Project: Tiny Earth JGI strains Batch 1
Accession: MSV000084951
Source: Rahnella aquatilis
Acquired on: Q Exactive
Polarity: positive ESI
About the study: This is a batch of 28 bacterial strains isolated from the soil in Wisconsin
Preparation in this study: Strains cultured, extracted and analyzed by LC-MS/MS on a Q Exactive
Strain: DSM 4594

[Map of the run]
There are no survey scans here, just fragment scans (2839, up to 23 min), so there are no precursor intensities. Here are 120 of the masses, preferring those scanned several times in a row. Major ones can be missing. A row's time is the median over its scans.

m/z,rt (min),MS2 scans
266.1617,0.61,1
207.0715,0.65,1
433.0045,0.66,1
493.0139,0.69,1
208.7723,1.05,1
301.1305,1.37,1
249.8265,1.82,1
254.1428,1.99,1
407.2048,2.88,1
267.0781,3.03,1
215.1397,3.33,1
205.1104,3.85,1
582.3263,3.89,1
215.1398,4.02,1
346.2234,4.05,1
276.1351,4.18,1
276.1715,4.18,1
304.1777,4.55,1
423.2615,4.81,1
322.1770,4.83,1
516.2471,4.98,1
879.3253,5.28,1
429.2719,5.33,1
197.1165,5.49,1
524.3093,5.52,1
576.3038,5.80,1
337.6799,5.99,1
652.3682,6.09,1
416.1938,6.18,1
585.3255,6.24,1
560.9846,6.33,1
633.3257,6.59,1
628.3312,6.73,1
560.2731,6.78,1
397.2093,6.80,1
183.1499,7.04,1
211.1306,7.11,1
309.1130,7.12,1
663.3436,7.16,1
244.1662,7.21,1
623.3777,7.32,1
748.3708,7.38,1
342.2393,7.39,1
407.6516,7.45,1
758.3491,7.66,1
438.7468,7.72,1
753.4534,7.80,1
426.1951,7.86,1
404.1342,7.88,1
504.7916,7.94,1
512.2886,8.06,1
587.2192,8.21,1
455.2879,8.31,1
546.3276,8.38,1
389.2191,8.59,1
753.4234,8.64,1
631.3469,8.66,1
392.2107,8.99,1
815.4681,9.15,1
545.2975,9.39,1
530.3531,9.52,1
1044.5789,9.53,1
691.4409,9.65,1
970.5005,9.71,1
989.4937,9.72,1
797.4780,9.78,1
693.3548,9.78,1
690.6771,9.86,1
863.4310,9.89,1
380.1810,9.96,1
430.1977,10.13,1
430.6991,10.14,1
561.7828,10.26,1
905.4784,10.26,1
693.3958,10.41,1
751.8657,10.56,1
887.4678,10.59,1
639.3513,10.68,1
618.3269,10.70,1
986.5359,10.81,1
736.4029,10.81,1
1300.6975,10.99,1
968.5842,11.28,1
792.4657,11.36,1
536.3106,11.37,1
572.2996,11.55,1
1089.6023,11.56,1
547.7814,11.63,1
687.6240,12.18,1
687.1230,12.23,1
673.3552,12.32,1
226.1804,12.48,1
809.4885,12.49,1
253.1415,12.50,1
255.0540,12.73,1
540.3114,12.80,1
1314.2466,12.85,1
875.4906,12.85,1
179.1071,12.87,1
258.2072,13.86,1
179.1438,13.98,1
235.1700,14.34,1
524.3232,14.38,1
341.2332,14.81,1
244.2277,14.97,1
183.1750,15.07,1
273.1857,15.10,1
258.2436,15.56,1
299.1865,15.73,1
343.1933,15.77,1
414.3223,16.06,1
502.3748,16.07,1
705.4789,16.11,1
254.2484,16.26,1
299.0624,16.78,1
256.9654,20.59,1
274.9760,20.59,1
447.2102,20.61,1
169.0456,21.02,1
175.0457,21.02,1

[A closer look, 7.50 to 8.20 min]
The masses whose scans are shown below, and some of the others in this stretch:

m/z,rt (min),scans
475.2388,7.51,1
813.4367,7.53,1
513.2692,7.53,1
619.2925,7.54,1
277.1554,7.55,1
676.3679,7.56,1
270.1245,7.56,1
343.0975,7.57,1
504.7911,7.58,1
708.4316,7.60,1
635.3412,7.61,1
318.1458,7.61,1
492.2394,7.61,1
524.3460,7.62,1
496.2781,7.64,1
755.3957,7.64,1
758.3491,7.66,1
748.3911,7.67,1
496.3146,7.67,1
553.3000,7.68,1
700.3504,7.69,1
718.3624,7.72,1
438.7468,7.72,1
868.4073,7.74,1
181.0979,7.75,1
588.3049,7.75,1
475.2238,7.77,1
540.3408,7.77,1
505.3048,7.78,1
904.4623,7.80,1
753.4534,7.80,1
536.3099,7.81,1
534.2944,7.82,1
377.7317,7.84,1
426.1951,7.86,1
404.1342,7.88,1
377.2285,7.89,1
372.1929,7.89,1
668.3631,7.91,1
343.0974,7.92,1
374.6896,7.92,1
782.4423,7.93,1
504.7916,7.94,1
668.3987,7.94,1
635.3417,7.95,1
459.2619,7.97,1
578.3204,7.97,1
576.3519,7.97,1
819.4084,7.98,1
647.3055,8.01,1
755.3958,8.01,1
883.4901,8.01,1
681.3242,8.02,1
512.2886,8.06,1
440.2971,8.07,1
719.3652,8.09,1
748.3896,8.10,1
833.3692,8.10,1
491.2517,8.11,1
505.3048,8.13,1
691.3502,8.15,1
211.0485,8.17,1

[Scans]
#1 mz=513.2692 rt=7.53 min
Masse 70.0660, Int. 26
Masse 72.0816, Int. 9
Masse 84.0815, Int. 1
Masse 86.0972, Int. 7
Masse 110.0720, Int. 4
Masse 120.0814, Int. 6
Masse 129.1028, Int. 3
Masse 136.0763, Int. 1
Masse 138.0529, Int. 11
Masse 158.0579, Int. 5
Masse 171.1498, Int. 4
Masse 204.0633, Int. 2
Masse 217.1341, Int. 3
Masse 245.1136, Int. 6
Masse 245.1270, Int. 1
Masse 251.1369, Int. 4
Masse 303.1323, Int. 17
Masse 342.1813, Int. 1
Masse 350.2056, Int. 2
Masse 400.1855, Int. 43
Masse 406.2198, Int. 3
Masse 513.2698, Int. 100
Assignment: Likely formula C25H38N4O6 ([M+Na]+, ion C25H38N4NaO6+).
Possible structures for C25H38N4O6 [M+Na]+ (probability): tyrosyl-l-valyl-l-prolyl-l-leucine, CC(C)CC(NC(=O)C1CCCN1C(=O)C(NC(=O)C(N)Cc1ccc(O)cc1)C(C)C)C(=O)O (12%); CCC(C)C(NC(=O)C1CCCN1C(=O)C(NC(=O)C(N)Cc1ccc(O)cc1)C(C)C)C(=O)O (in silico) (4%); other (84%)
Assigned peaks: 70.0660 C4H8N+; 72.0816 C4H10N+; 86.0972 C5H12N+; 110.0720 C5H8N3+; 120.0814 C8H10N+; 129.1028 C6H13N2O+; 138.0529 C5H9NNaO2+; 158.0579 C8H9NNaO+; 171.1498 C9H19N2O+; 217.1341 C13H17N2O+; 245.1136 C10H17N2O5+; 303.1323 C14H20N2NaO4+; 350.2056 C16H29N3NaO4+; 400.1855 C19H27N3NaO5+; 513.2698 precursor

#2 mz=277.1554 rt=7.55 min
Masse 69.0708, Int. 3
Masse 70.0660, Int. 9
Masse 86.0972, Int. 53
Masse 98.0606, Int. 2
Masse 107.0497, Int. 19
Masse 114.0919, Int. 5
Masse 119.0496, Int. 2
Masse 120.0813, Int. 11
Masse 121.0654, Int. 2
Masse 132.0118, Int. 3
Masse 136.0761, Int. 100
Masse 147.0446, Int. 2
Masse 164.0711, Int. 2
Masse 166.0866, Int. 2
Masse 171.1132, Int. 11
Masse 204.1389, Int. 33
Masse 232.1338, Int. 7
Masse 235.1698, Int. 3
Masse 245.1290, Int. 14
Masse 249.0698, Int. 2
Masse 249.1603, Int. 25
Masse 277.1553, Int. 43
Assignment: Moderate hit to Cyclo(Tyr-Leu), CC(C)CC1NC(=O)C(Cc2ccc(O)cc2)NC1=O; C15H20N2O3 as [M+H]+. The formula is firmer than the structure.
Assigned peaks: 86.0972 C5H12N+; 107.0497 C7H7O+; 136.0761 C8H10NO+; 171.1132 C8H15N2O2+; 232.1338 C14H18NO2+ loss of CH3NO; 249.1603 C14H21N2O2+ loss of CO; 277.1553 precursor

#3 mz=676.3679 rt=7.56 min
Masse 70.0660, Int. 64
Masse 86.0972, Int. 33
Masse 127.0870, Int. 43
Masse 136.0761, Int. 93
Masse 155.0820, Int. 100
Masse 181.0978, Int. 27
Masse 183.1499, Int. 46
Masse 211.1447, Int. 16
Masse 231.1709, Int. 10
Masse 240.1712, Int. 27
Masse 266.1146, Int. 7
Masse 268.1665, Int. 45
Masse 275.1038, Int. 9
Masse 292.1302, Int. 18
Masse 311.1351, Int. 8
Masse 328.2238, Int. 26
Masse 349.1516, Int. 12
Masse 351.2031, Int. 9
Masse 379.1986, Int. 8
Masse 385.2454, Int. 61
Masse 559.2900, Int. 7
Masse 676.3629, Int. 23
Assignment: Likely formula C32H49N7O9 ([M+H]+, ion C32H50N7O9+).
Assigned peaks: 70.0660 C4H8N+; 86.0972 C5H12N+; 127.0870 C6H11N2O+; 136.0761 C8H10NO+; 155.0820 C7H11N2O2+; 181.0978 C9H13N2O2+; 183.1499 C10H19N2O+; 211.1447 C11H19N2O2+; 231.1709 C11H23N2O3+; 240.1712 C12H22N3O2+; 266.1146 C12H16N3O4+; 268.1665 C13H22N3O3+; 275.1038 C14H15N2O4+; 292.1302 C14H18N3O4+; 311.1351 C12H23O9+; 328.2238 C16H30N3O4+; 559.2900 C27H39N6O7+; 676.3629 precursor

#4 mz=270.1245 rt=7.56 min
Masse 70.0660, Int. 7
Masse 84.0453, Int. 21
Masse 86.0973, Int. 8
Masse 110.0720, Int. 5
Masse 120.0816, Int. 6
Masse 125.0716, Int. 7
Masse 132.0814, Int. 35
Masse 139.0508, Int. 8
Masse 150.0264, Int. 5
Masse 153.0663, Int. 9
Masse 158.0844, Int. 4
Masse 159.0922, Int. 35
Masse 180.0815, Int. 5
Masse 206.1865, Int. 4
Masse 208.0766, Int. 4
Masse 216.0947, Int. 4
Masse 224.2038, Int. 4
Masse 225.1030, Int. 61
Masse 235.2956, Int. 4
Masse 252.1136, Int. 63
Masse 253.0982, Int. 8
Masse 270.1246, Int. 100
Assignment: Ion formula C15H16N3O2+; adduct and structure open.
Assigned peaks: 70.0660 C4H8N+; 84.0453 C4H6NO+; 110.0720 C5H8N3+; 120.0816 C8H10N+; 125.0716 C6H9N2O+; 132.0814 C9H10N+; 139.0508 C6H7N2O2+; 153.0663 C7H9N2O2+; 159.0922 C10H11N2+; 180.0815 C13H10N+ loss of C2H6N2O2; 208.0766 C14H10NO+ loss of CH6N2O; 225.1030 C14H13N2O+ loss of CH3NO; 252.1136 C15H14N3O+ loss of H2O; 253.0982 C15H13N2O2+ loss of NH3; 270.1246 precursor

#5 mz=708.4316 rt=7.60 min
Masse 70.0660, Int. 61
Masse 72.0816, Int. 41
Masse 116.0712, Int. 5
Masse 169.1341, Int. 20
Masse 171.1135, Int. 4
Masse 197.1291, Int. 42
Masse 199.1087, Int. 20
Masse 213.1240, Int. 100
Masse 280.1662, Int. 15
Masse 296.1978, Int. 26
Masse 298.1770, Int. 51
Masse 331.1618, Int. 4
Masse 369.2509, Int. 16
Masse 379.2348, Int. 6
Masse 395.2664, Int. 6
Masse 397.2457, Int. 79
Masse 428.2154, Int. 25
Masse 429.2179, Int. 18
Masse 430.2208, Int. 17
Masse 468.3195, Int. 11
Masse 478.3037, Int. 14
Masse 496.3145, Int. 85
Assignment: Likely formula C34H57N7O9 ([M+H]+, ion C34H58N7O9+).
Possible structures for C34H57N7O9 [M+H]+ (probability): CC(C)C(NC(=O)C(NC(=O)C1CCCN1C(=O)C(N)C(C)O)C(C)C)C(=O)NC(C(=O)N1CCCC1C(=O)N1CCCC1C(=O)O)C(C)C (49%); other (51%)
Assigned peaks: 70.0660 C4H8N+; 72.0816 C4H10N+; 116.0712 C5H10NO2+; 169.1341 C9H17N2O+; 171.1135 C8H15N2O2+; 197.1291 C10H17N2O2+; 199.1087 C9H15N2O3+; 213.1240 C10H17N2O3+; 280.1662 C14H22N3O3+; 296.1978 C15H26N3O3+; 298.1770 C14H24N3O4+; 331.1618 C13H23N4O6+; 369.2509 C18H33N4O4+; 428.2154 C18H30N5O7+; 496.3145 C24H42N5O6+

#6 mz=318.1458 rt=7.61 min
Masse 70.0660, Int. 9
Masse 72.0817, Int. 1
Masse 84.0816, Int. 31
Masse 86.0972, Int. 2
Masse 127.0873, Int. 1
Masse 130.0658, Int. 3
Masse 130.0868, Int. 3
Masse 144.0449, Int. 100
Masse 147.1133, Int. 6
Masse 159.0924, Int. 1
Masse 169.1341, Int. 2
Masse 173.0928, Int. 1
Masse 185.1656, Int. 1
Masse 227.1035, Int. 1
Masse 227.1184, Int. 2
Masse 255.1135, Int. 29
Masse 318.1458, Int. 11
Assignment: Likely formula C16H19N3O4 ([M+H]+, ion C16H20N3O4+).
Possible structures for C16H19N3O4 [M+H]+ (probability): NC(CCCCNC(=O)C(=O)c1c[nH]c2ccccc12)C(=O)O (in silico) (13%); other (87%)
Assigned peaks: 70.0660 C4H8N+; 84.0816 C5H10N+; 144.0449 C9H6NO+; 147.1133 C6H15N2O2+; 255.1135 C15H15N2O2+ loss of CH5NO2; 318.1458 precursor

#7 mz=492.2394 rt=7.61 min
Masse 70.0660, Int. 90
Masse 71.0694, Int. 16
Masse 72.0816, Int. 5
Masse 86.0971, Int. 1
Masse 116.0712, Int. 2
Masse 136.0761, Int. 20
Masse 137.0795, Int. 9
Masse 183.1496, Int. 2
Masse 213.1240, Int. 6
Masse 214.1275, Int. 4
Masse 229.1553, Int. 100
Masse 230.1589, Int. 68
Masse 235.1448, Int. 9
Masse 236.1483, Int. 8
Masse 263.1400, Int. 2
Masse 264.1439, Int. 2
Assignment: Tentative composition C21H38N3O8S+. This spectrum alone may not be enough to confirm it.
Assigned peaks: 70.0660 C4H8N+; 72.0816 C4H10N+; 136.0761 C8H10NO+; 213.1240 C10H17N2O3+; 214.1275 C11H20NOS+; 229.1553 C11H21N2O3+; 230.1589 C12H24NOS+; 235.1448 C13H19N2O2+; 236.1483 C14H22NS+

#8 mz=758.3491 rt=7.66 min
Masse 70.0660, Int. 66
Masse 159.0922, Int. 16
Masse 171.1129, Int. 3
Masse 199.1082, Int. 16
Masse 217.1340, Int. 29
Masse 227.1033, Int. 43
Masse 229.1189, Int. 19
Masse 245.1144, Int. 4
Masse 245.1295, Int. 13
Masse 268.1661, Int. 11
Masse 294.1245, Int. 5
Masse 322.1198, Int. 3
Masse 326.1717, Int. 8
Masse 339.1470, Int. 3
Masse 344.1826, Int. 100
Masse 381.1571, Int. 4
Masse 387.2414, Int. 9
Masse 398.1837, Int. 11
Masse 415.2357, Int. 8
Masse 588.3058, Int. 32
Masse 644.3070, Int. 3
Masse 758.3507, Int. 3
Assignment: Likely formula C34H47N9O11 ([M+H]+, ion C34H48N9O11+).
Assigned peaks: 70.0660 C4H8N+; 159.0922 C10H11N2+; 199.1082 C9H15N2O3+; 217.1340 C13H17N2O+; 227.1033 C10H15N2O4+; 229.1189 C10H17N2O4+; 245.1295 C14H17N2O2+; 268.1661 C13H22N3O3+; 294.1245 C17H16N3O2+; 326.1717 C15H24N3O5+; 344.1826 C15H26N3O6+; 387.2414 C21H31N4O3+; 398.1837 C20H24N5O4+; 415.2357 C22H31N4O4+; 758.3507 precursor

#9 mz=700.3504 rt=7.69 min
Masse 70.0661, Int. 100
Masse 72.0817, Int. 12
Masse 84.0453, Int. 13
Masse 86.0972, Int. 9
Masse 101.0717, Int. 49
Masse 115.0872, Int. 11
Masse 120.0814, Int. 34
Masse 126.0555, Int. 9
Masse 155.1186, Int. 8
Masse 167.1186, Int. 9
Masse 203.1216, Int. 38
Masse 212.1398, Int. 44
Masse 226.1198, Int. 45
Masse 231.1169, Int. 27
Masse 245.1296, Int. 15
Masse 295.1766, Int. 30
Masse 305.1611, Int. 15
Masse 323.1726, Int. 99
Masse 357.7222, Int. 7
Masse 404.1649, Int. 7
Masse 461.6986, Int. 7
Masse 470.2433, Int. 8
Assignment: Ion formula C34H50N7O7S+; adduct and structure open. Another ion of the same compound would help confirm this.
Assigned peaks: 70.0661 C4H8N+; 72.0817 C4H10N+; 84.0453 C4H6NO+; 86.0972 C5H12N+; 101.0717 C4H9N2O+; 115.0872 C5H11N2O+; 120.0814 C8H10N+; 126.0555 C6H8NO2+; 155.1186 C8H15N2O+; 167.1186 C9H15N2O+; 203.1216 C9H19N2OS+; 212.1398 C10H18N3O2+; 226.1198 C10H16N3O3+; 245.1296 C14H17N2O2+; 295.1766 C13H27O7+; 323.1726 C15H23N4O4+; 404.1649 C20H26N3O4S+

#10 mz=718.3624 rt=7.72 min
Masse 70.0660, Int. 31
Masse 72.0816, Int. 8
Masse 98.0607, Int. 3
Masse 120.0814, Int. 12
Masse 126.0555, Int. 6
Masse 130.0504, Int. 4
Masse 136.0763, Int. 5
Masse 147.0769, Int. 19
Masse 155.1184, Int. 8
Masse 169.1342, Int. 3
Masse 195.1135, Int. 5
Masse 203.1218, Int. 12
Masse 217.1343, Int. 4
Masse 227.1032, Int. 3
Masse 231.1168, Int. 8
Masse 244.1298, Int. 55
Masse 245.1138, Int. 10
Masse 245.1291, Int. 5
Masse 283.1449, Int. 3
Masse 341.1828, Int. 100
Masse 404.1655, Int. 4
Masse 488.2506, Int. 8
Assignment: Likely formula C34H51N7O8S ([M+H]+, ion C34H52N7O8S+).
Possible structures for C34H51N7O8S [M+H]+ (probability): CSCCC(NC(=O)C(N)C(C)C)C(=O)NC(Cc1ccccc1)C(=O)N1CCCC1C(=O)N1CCCC1C(=O)NC(CCC(N)=O)C(=O)O (54%); other (46%)
Assigned peaks: 70.0660 C4H8N+; 72.0816 C4H10N+; 120.0814 C8H10N+; 126.0555 C6H8NO2+; 136.0763 C8H10NO+; 147.0769 C5H11N2O3+; 155.1184 C8H15N2O+; 195.1135 C10H15N2O2+; 203.1218 C9H19N2OS+; 244.1298 C10H18N3O4+; 245.1138 C10H17N2O5+; 245.1291 C14H17N2O2+; 341.1828 C15H25N4O5+; 488.2506 C16H38N7O8S+

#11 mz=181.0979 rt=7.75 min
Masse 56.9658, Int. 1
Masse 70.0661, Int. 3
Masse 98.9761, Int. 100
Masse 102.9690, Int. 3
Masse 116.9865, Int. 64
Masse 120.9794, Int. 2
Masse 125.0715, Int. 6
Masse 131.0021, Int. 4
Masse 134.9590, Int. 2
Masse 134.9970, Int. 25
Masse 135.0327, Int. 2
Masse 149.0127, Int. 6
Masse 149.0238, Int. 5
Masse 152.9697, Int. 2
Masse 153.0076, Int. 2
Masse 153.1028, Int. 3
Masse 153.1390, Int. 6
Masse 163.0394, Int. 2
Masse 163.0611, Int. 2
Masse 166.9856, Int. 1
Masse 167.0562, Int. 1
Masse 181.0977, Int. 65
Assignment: Tentative composition C9H13N2O2+. Another ion of the same compound would help confirm this. Much of the strong signal is not assigned to this ion.

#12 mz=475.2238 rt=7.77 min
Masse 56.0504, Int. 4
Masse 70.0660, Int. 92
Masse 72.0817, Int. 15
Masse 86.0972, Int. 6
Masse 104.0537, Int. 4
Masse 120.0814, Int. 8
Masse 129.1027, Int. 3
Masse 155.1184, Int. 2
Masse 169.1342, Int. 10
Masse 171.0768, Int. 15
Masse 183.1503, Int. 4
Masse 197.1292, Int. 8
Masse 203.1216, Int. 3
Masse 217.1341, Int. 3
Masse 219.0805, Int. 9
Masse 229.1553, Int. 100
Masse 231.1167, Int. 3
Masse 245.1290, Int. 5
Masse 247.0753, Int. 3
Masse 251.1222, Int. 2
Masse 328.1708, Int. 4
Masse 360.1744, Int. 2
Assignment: Likely formula C20H34N4O7S ([M+H]+, ion C20H35N4O7S+).
Possible structures for C20H34N4O7S [M+H]+ (probability): CCC(C)C(NC(=O)C1CCCN1C(=O)C(CCSC)NC(=O)C(N)CC(=O)O)C(=O)O (in silico) (8%); CSCCC(NC(=O)C(N)CC(=O)O)C(=O)N1CCCC1C(=O)NC(CC(C)C)C(=O)O (in silico) (4%); other (88%)
Assigned peaks: 70.0660 C4H8N+; 72.0817 C4H10N+; 86.0972 C5H12N+; 104.0537 C4H10NS+; 120.0814 C8H10N+; 169.1342 C9H17N2O+; 171.0768 C7H11N2O3+; 197.1292 C10H17N2O2+; 229.1553 C11H21N2O3+; 245.1290 C14H17N2O2+

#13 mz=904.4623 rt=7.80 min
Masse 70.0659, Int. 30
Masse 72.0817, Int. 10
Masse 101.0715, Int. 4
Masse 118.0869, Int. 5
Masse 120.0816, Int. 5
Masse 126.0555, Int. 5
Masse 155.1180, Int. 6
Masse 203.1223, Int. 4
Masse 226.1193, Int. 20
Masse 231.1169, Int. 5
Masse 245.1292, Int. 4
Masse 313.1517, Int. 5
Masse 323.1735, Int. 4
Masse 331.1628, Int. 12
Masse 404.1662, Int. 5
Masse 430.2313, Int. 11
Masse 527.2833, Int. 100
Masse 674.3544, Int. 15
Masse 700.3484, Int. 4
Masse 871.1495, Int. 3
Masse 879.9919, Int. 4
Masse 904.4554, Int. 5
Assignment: Tentative composition C42H66N9O11S+.
Possible structures for C42H65N9O11S [M+H]+ (probability): CSCCC(NC(=O)C(N)C(C)C)C(=O)NC(Cc1ccccc1)C(=O)N1CCCC1C(=O)N1CCCC1C(=O)NC(CCC(N)=O)C(=O)NC(CO)C(=O)NC(C(=O)O)C(C)C (in silico) (10%); CSCCC(N)C(=O)NC(C(=O)NC(Cc1ccccc1)C(=O)N1CCCC1C(=O)N1CCCC1C(=O)NC(CCC(N)=O)C(=O)NC(CO)C(=O)NC(C(=O)O)C(C)C)C(C)C (in silico) (3%); other (87%)
Assigned peaks: 70.0659 C4H8N+; 72.0817 C4H10N+; 101.0715 C4H9N2O+; 118.0869 C5H12NO2+; 120.0816 C8H10N+; 126.0555 C6H8NO2+; 155.1180 C8H15N2O+; 313.1517 C13H21N4O5+; 331.1628 C13H23N4O6+; 430.2313 C18H32N5O7+; 904.4554 precursor

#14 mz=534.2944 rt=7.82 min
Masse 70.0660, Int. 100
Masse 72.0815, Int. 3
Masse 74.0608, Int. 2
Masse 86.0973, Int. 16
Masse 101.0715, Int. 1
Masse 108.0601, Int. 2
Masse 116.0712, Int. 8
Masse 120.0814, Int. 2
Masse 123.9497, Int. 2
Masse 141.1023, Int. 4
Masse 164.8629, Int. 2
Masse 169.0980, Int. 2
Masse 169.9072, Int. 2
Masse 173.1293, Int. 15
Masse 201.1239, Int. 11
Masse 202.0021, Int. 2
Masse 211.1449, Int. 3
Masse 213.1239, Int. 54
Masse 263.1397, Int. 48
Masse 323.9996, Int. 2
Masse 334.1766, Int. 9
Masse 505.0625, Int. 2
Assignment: Likely formula C26H39N5O7 ([M+H]+, ion C26H40N5O7+).
Possible structures for C26H39N5O7 [M+H]+ (probability): CC(NC(=O)C(NC(=O)C(N)C(C)O)C(C)C)C(=O)N1CCCC1C(=O)NC(Cc1ccccc1)C(=O)O (10%); other (90%)
Assigned peaks: 70.0660 C4H8N+; 86.0973 C5H12N+; 116.0712 C5H10NO2+; 173.1293 C8H17N2O2+; 201.1239 C9H17N2O3+; 213.1239 C10H17N2O3+; 263.1397 C14H19N2O3+; 334.1766 C17H24N3O4+

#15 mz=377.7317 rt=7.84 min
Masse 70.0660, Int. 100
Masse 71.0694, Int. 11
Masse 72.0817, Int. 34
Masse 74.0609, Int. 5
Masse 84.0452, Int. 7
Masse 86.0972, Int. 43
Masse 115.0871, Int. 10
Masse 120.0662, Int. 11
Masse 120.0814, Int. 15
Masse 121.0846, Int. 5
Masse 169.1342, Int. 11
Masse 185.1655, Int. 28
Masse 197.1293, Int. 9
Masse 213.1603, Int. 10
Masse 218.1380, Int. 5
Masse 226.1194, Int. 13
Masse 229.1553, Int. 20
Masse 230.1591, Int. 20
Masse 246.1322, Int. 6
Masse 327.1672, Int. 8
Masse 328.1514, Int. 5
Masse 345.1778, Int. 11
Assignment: Fragments with one fitting formula: 169.1342 C9H17N2O+, 120.0814 C8H10N+, 120.0662 C4H10NO3+, 115.0871 C5H11N2O+, 86.0972 C5H12N+, 84.0452 C4H6NO+. No confident formula. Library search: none.

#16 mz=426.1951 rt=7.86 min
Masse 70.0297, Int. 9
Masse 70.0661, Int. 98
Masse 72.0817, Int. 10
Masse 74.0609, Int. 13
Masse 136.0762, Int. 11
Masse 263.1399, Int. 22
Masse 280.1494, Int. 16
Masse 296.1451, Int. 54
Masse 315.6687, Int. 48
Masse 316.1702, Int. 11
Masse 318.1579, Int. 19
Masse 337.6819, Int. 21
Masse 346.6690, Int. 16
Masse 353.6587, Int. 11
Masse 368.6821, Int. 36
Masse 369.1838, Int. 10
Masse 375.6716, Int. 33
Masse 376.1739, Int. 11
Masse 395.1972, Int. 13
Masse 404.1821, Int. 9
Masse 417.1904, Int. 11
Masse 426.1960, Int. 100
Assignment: Fragments with one fitting formula: 136.0762 C8H10NO+. No confident formula. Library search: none.

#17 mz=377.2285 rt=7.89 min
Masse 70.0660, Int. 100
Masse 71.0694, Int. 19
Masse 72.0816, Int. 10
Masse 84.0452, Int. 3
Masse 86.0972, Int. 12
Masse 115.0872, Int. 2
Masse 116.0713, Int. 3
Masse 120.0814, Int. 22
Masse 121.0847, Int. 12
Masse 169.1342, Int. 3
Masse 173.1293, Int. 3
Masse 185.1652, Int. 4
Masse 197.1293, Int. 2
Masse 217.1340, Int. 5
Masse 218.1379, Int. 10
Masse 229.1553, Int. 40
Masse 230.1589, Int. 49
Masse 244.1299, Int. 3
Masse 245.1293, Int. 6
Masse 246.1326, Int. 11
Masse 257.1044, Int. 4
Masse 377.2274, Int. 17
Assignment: Fragments with one fitting formula: 120.0814 C8H10N+, 86.0972 C5H12N+. No confident formula. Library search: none.

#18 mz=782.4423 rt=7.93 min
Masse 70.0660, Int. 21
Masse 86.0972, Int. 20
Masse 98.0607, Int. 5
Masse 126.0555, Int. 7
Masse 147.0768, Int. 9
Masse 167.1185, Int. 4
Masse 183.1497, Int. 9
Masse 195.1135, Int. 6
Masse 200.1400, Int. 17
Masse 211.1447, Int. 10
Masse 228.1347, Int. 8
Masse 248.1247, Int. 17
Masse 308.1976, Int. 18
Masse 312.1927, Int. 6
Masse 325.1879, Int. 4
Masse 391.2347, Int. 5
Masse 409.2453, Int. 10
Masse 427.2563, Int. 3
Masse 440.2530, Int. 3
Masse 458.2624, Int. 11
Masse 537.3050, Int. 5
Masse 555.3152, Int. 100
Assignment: Likely formula C35H59N9O11 ([M+H]+, ion C35H60N9O11+).
Possible structures for C35H59N9O11 [M+H]+ (probability): CCC(C)C(NC(=O)C(N)CC(N)=O)C(=O)N1CCCC1C(=O)N1CCCC1C(=O)NC(CC(C)C)C(=O)NC(C(=O)NC(CCC(N)=O)C(=O)O)C(C)O (43%); other (57%)
Assigned peaks: 70.0660 C4H8N+; 86.0972 C5H12N+; 98.0607 C5H8NO+; 126.0555 C6H8NO2+; 147.0768 C5H11N2O3+; 167.1185 C9H15N2O+; 183.1497 C10H19N2O+; 195.1135 C10H15N2O2+; 200.1400 C9H18N3O2+; 211.1447 C11H19N2O2+; 228.1347 C10H18N3O3+; 248.1247 C9H18N3O5+; 308.1976 C16H26N3O3+; 312.1927 C15H26N3O4+; 555.3152 C25H43N6O8+

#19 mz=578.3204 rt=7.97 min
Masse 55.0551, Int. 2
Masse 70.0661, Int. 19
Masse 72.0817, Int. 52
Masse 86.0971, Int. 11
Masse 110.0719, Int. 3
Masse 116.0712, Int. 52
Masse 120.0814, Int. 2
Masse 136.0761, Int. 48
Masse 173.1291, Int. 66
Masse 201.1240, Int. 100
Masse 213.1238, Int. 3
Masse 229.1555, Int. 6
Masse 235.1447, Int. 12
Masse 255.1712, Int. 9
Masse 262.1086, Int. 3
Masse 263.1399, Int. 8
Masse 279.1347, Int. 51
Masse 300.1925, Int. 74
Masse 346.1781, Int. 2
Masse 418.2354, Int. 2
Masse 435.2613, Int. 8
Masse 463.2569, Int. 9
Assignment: Likely formula C28H43N5O8 ([M+H]+, ion C28H44N5O8+).
Possible structures for C28H43N5O8 [M+H]+ (probability): CC(C)CC(NC(=O)C(N)CO)C(=O)NC(C(=O)NC(Cc1ccc(O)cc1)C(=O)N1CCCC1C(=O)O)C(C)C (in silico) (10%); other (90%)
Assigned peaks: 70.0661 C4H8N+; 72.0817 C4H10N+; 86.0971 C5H12N+; 116.0712 C5H10NO2+; 136.0761 C8H10NO+; 173.1291 C8H17N2O2+; 201.1240 C9H17N2O3+; 229.1555 C11H21N2O3+; 235.1447 C13H19N2O2+; 255.1712 C13H23N2O3+; 263.1399 C14H19N2O3+; 279.1347 C14H19N2O4+; 300.1925 C14H26N3O4+; 435.2613 C22H35N4O5+; 463.2569 C23H35N4O6+

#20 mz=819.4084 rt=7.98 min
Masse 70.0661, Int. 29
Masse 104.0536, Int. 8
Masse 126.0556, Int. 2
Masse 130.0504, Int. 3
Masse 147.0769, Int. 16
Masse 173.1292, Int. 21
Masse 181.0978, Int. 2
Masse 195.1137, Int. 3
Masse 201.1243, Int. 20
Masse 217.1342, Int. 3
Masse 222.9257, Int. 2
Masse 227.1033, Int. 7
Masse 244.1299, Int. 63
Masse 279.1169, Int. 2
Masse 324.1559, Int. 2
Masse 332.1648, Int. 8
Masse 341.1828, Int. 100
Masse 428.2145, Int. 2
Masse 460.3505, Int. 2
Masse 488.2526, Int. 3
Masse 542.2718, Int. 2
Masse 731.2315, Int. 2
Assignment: Tentative composition C38H59N8O10S+.
Assigned peaks: 70.0661 C4H8N+; 104.0536 C4H10NS+; 147.0769 C5H11N2O3+; 173.1292 C8H17N2O2+; 201.1243 C9H17N2O3+; 244.1299 C10H18N3O4+

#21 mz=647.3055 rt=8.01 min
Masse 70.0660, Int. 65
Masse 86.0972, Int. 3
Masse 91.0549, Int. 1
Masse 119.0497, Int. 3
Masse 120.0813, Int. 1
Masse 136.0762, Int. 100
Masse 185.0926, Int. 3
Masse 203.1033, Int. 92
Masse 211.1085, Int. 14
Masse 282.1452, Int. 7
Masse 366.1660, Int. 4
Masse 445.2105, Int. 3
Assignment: Likely formula C30H42N6O10 ([M+H]+, ion C30H43N6O10+).
Assigned peaks: 70.0660 C4H8N+; 136.0762 C8H10NO+; 203.1033 C8H15N2O4+; 211.1085 C10H15N2O3+; 282.1452 C13H20N3O4+

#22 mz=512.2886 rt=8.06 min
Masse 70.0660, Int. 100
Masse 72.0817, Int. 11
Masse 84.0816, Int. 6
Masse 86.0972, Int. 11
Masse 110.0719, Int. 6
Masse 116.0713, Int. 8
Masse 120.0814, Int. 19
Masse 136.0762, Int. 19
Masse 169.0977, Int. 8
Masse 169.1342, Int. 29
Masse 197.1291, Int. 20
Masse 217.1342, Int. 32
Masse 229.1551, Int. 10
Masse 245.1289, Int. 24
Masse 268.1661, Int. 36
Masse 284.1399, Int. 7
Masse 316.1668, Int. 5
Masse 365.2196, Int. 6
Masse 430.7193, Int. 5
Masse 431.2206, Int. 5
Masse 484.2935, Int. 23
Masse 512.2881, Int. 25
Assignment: Likely formula C27H37N5O5 ([M+H]+, ion C27H38N5O5+). Class: Carboxylic acids and derivatives.
Possible structures for C27H37N5O5 [M+H]+ (probability): CC1NC(=O)C(C(C)C)NC(=O)C2CCCN2C(=O)C(Cc2ccccc2)NC(=O)C2CCCN2C1=O (in silico) (15%); other (85%)
Assigned peaks: 70.0660 C4H8N+; 72.0817 C4H10N+; 84.0816 C5H10N+; 86.0972 C5H12N+; 110.0719 C5H8N3+; 116.0713 C5H10NO2+; 120.0814 C8H10N+; 136.0762 C8H10NO+; 169.0977 C8H13N2O2+; 169.1342 C9H17N2O+; 197.1291 C10H17N2O2+; 217.1342 C13H17N2O+; 229.1551 C11H21N2O3+; 245.1289 C14H17N2O2+; 268.1661 C13H22N3O3+; 284.1399 C16H18N3O2+; 316.1668 C17H22N3O3+; 365.2196 C18H29N4O4+; 484.2935 C26H38N5O4+ loss of CO; 512.2881 precursor

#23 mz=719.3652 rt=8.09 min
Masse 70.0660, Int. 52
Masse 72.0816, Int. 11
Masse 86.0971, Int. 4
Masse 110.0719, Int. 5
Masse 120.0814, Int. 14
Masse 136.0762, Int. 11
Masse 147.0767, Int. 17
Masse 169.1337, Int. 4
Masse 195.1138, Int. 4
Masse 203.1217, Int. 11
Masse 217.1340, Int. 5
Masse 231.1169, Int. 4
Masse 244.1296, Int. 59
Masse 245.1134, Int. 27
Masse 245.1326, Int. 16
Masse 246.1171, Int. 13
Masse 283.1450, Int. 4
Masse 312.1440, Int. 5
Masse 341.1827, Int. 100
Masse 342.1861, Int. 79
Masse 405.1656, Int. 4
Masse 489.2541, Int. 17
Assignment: Likely formula C34H51N7O8S ([M+H]+, ion C34H52N7O8S+). What was isolated is the M+1 isotope of that ion.

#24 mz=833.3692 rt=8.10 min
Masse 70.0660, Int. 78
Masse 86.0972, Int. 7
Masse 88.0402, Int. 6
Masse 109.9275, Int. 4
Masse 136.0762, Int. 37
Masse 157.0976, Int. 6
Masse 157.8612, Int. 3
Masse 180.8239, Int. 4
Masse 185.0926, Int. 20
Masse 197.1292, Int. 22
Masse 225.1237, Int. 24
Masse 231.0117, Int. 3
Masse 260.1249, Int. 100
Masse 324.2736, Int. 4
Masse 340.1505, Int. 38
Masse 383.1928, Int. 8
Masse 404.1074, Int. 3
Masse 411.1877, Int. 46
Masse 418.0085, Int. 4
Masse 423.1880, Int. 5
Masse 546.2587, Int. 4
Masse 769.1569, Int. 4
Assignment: Likely formula C37H52N8O14 ([M+H]+, ion C37H53N8O14+). Class: Polypeptides.
Possible structures for C37H52N8O14 [M+H]+ (probability): CC(C)CC(NC(=O)C1CCC(=O)N1)C(=O)NC(CC(=O)O)C(=O)NC(C)C(=O)NC(Cc1ccc(O)cc1)C(=O)N1CCCC1C(=O)NC(CO)C(=O)NCC(=O)O (in silico) (9%); CCC(C)C(NC(=O)C1CCC(=O)N1)C(=O)NC(CC(=O)O)C(=O)NC(C)C(=O)NC(Cc1ccc(O)cc1)C(=O)N1CCCC1C(=O)NC(CO)C(=O)NCC(=O)O (in silico) (3%); other (88%)
Assigned peaks: 70.0660 C4H8N+; 86.0972 C5H12N+; 88.0402 C3H6NO2+; 136.0762 C8H10NO+; 157.0976 C7H13N2O2+; 185.0926 C8H13N2O3+; 197.1292 C10H17N2O2+; 225.1237 C11H17N2O3+; 260.1249 C10H18N3O5+; 340.1505 C13H20N6O5+•; 383.1928 C16H31O10+; 546.2587 C26H36N5O8+

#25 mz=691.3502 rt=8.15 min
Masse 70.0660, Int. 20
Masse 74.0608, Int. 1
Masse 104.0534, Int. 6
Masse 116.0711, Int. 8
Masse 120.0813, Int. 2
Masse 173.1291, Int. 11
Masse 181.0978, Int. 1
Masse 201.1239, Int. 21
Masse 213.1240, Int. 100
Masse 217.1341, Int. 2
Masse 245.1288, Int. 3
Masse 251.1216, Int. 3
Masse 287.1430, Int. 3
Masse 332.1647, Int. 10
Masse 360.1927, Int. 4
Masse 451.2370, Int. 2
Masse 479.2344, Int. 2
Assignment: Tentative composition C33H51N6O8S+. Class: Polypeptides.
Assigned peaks: 70.0660 C4H8N+; 104.0534 C4H10NS+; 116.0711 C5H10NO2+; 173.1291 C8H17N2O2+; 201.1239 C9H17N2O3+; 213.1240 C10H17N2O3+; 332.1647 C14H26N3O4S+

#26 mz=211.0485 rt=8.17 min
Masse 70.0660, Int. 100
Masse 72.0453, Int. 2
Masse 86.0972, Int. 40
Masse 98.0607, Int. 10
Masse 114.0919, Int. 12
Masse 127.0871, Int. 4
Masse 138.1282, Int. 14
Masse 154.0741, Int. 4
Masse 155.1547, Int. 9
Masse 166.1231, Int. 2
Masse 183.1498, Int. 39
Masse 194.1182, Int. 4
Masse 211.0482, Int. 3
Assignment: Fragments with one fitting formula: 98.0607 C5H8NO+. No confident formula. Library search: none.

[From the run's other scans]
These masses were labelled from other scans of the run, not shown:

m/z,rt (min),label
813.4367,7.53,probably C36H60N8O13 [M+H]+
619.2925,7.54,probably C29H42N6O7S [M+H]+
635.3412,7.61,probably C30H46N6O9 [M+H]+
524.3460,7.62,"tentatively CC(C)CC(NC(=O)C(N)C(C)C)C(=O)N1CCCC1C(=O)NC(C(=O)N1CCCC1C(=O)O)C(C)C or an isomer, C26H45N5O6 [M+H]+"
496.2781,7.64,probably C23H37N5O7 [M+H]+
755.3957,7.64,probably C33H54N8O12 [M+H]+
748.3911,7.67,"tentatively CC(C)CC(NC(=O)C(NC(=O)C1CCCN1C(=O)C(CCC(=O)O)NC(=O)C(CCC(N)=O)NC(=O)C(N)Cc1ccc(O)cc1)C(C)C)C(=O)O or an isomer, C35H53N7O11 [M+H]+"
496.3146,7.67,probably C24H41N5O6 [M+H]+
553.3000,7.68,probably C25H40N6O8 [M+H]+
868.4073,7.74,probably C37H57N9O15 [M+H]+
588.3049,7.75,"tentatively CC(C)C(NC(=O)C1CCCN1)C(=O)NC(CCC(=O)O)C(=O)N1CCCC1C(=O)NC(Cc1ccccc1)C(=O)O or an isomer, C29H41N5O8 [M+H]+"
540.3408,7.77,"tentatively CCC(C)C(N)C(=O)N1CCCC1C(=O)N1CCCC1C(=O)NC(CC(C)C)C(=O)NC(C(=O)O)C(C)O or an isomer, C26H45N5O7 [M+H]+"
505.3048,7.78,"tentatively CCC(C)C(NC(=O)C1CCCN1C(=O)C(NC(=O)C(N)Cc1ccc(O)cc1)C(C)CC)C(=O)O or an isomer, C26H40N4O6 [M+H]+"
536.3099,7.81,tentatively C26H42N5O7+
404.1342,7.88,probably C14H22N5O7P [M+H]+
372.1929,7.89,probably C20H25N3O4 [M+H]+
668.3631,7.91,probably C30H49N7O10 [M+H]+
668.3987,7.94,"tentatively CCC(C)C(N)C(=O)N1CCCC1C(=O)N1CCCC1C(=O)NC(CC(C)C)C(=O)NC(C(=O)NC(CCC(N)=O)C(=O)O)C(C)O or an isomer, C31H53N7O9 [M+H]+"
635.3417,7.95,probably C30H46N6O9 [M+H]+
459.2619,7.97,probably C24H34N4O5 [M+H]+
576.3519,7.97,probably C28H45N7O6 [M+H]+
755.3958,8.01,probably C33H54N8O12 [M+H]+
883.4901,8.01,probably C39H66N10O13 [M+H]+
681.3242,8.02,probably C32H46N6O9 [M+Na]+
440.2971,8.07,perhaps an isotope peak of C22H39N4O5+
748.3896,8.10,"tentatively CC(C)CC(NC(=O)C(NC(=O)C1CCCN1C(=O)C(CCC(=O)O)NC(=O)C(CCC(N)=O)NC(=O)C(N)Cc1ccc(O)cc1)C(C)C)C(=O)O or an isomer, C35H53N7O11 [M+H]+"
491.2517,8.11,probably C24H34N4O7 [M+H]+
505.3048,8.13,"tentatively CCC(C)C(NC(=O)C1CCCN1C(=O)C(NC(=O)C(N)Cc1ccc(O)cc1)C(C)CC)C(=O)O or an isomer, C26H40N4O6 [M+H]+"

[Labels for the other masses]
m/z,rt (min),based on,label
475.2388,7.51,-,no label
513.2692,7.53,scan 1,probably C25H38N4O6 [M+Na]+
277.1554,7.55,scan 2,"tentatively Cyclo(Tyr-Leu) or an isomer, C15H20N2O3 [M+H]+"
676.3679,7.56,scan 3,probably C32H49N7O9 [M+H]+
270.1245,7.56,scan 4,C15H16N3O2+
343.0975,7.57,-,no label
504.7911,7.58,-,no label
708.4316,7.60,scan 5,probably C34H57N7O9 [M+H]+
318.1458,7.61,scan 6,probably C16H19N3O4 [M+H]+
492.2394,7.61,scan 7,tentatively C21H38N3O8S+
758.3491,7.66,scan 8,probably C34H47N9O11 [M+H]+
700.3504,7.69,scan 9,probably C34H50N7O7S+
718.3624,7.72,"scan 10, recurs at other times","probably C34H51N7O8S [M+H]+ (perhaps background, or a peak's tail)"
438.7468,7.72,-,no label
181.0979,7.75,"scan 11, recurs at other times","tentatively C9H13N2O2+ (the spectrum may be mixed) (perhaps background, or a peak's tail)"
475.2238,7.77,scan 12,probably C20H34N4O7S [M+H]+
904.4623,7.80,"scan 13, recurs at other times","tentatively C42H66N9O11S+ (perhaps background, or a peak's tail)"
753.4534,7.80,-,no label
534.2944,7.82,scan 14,probably C26H39N5O7 [M+H]+
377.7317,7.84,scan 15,no label
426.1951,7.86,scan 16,no label
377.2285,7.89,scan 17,no label
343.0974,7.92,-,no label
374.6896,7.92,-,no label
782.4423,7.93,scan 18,probably C35H59N9O11 [M+H]+
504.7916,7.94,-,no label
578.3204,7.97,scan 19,probably C28H43N5O8 [M+H]+
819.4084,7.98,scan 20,tentatively C38H59N8O10S+
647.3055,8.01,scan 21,probably C30H42N6O10 [M+H]+
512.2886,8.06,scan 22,probably C27H37N5O5 [M+H]+
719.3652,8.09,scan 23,perhaps an isotope peak of C34H52N7O8S+
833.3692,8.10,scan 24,probably C37H52N8O14 [M+H]+
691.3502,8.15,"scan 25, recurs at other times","tentatively C33H51N6O8S+ (perhaps background, or a peak's tail)"
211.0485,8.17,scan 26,no label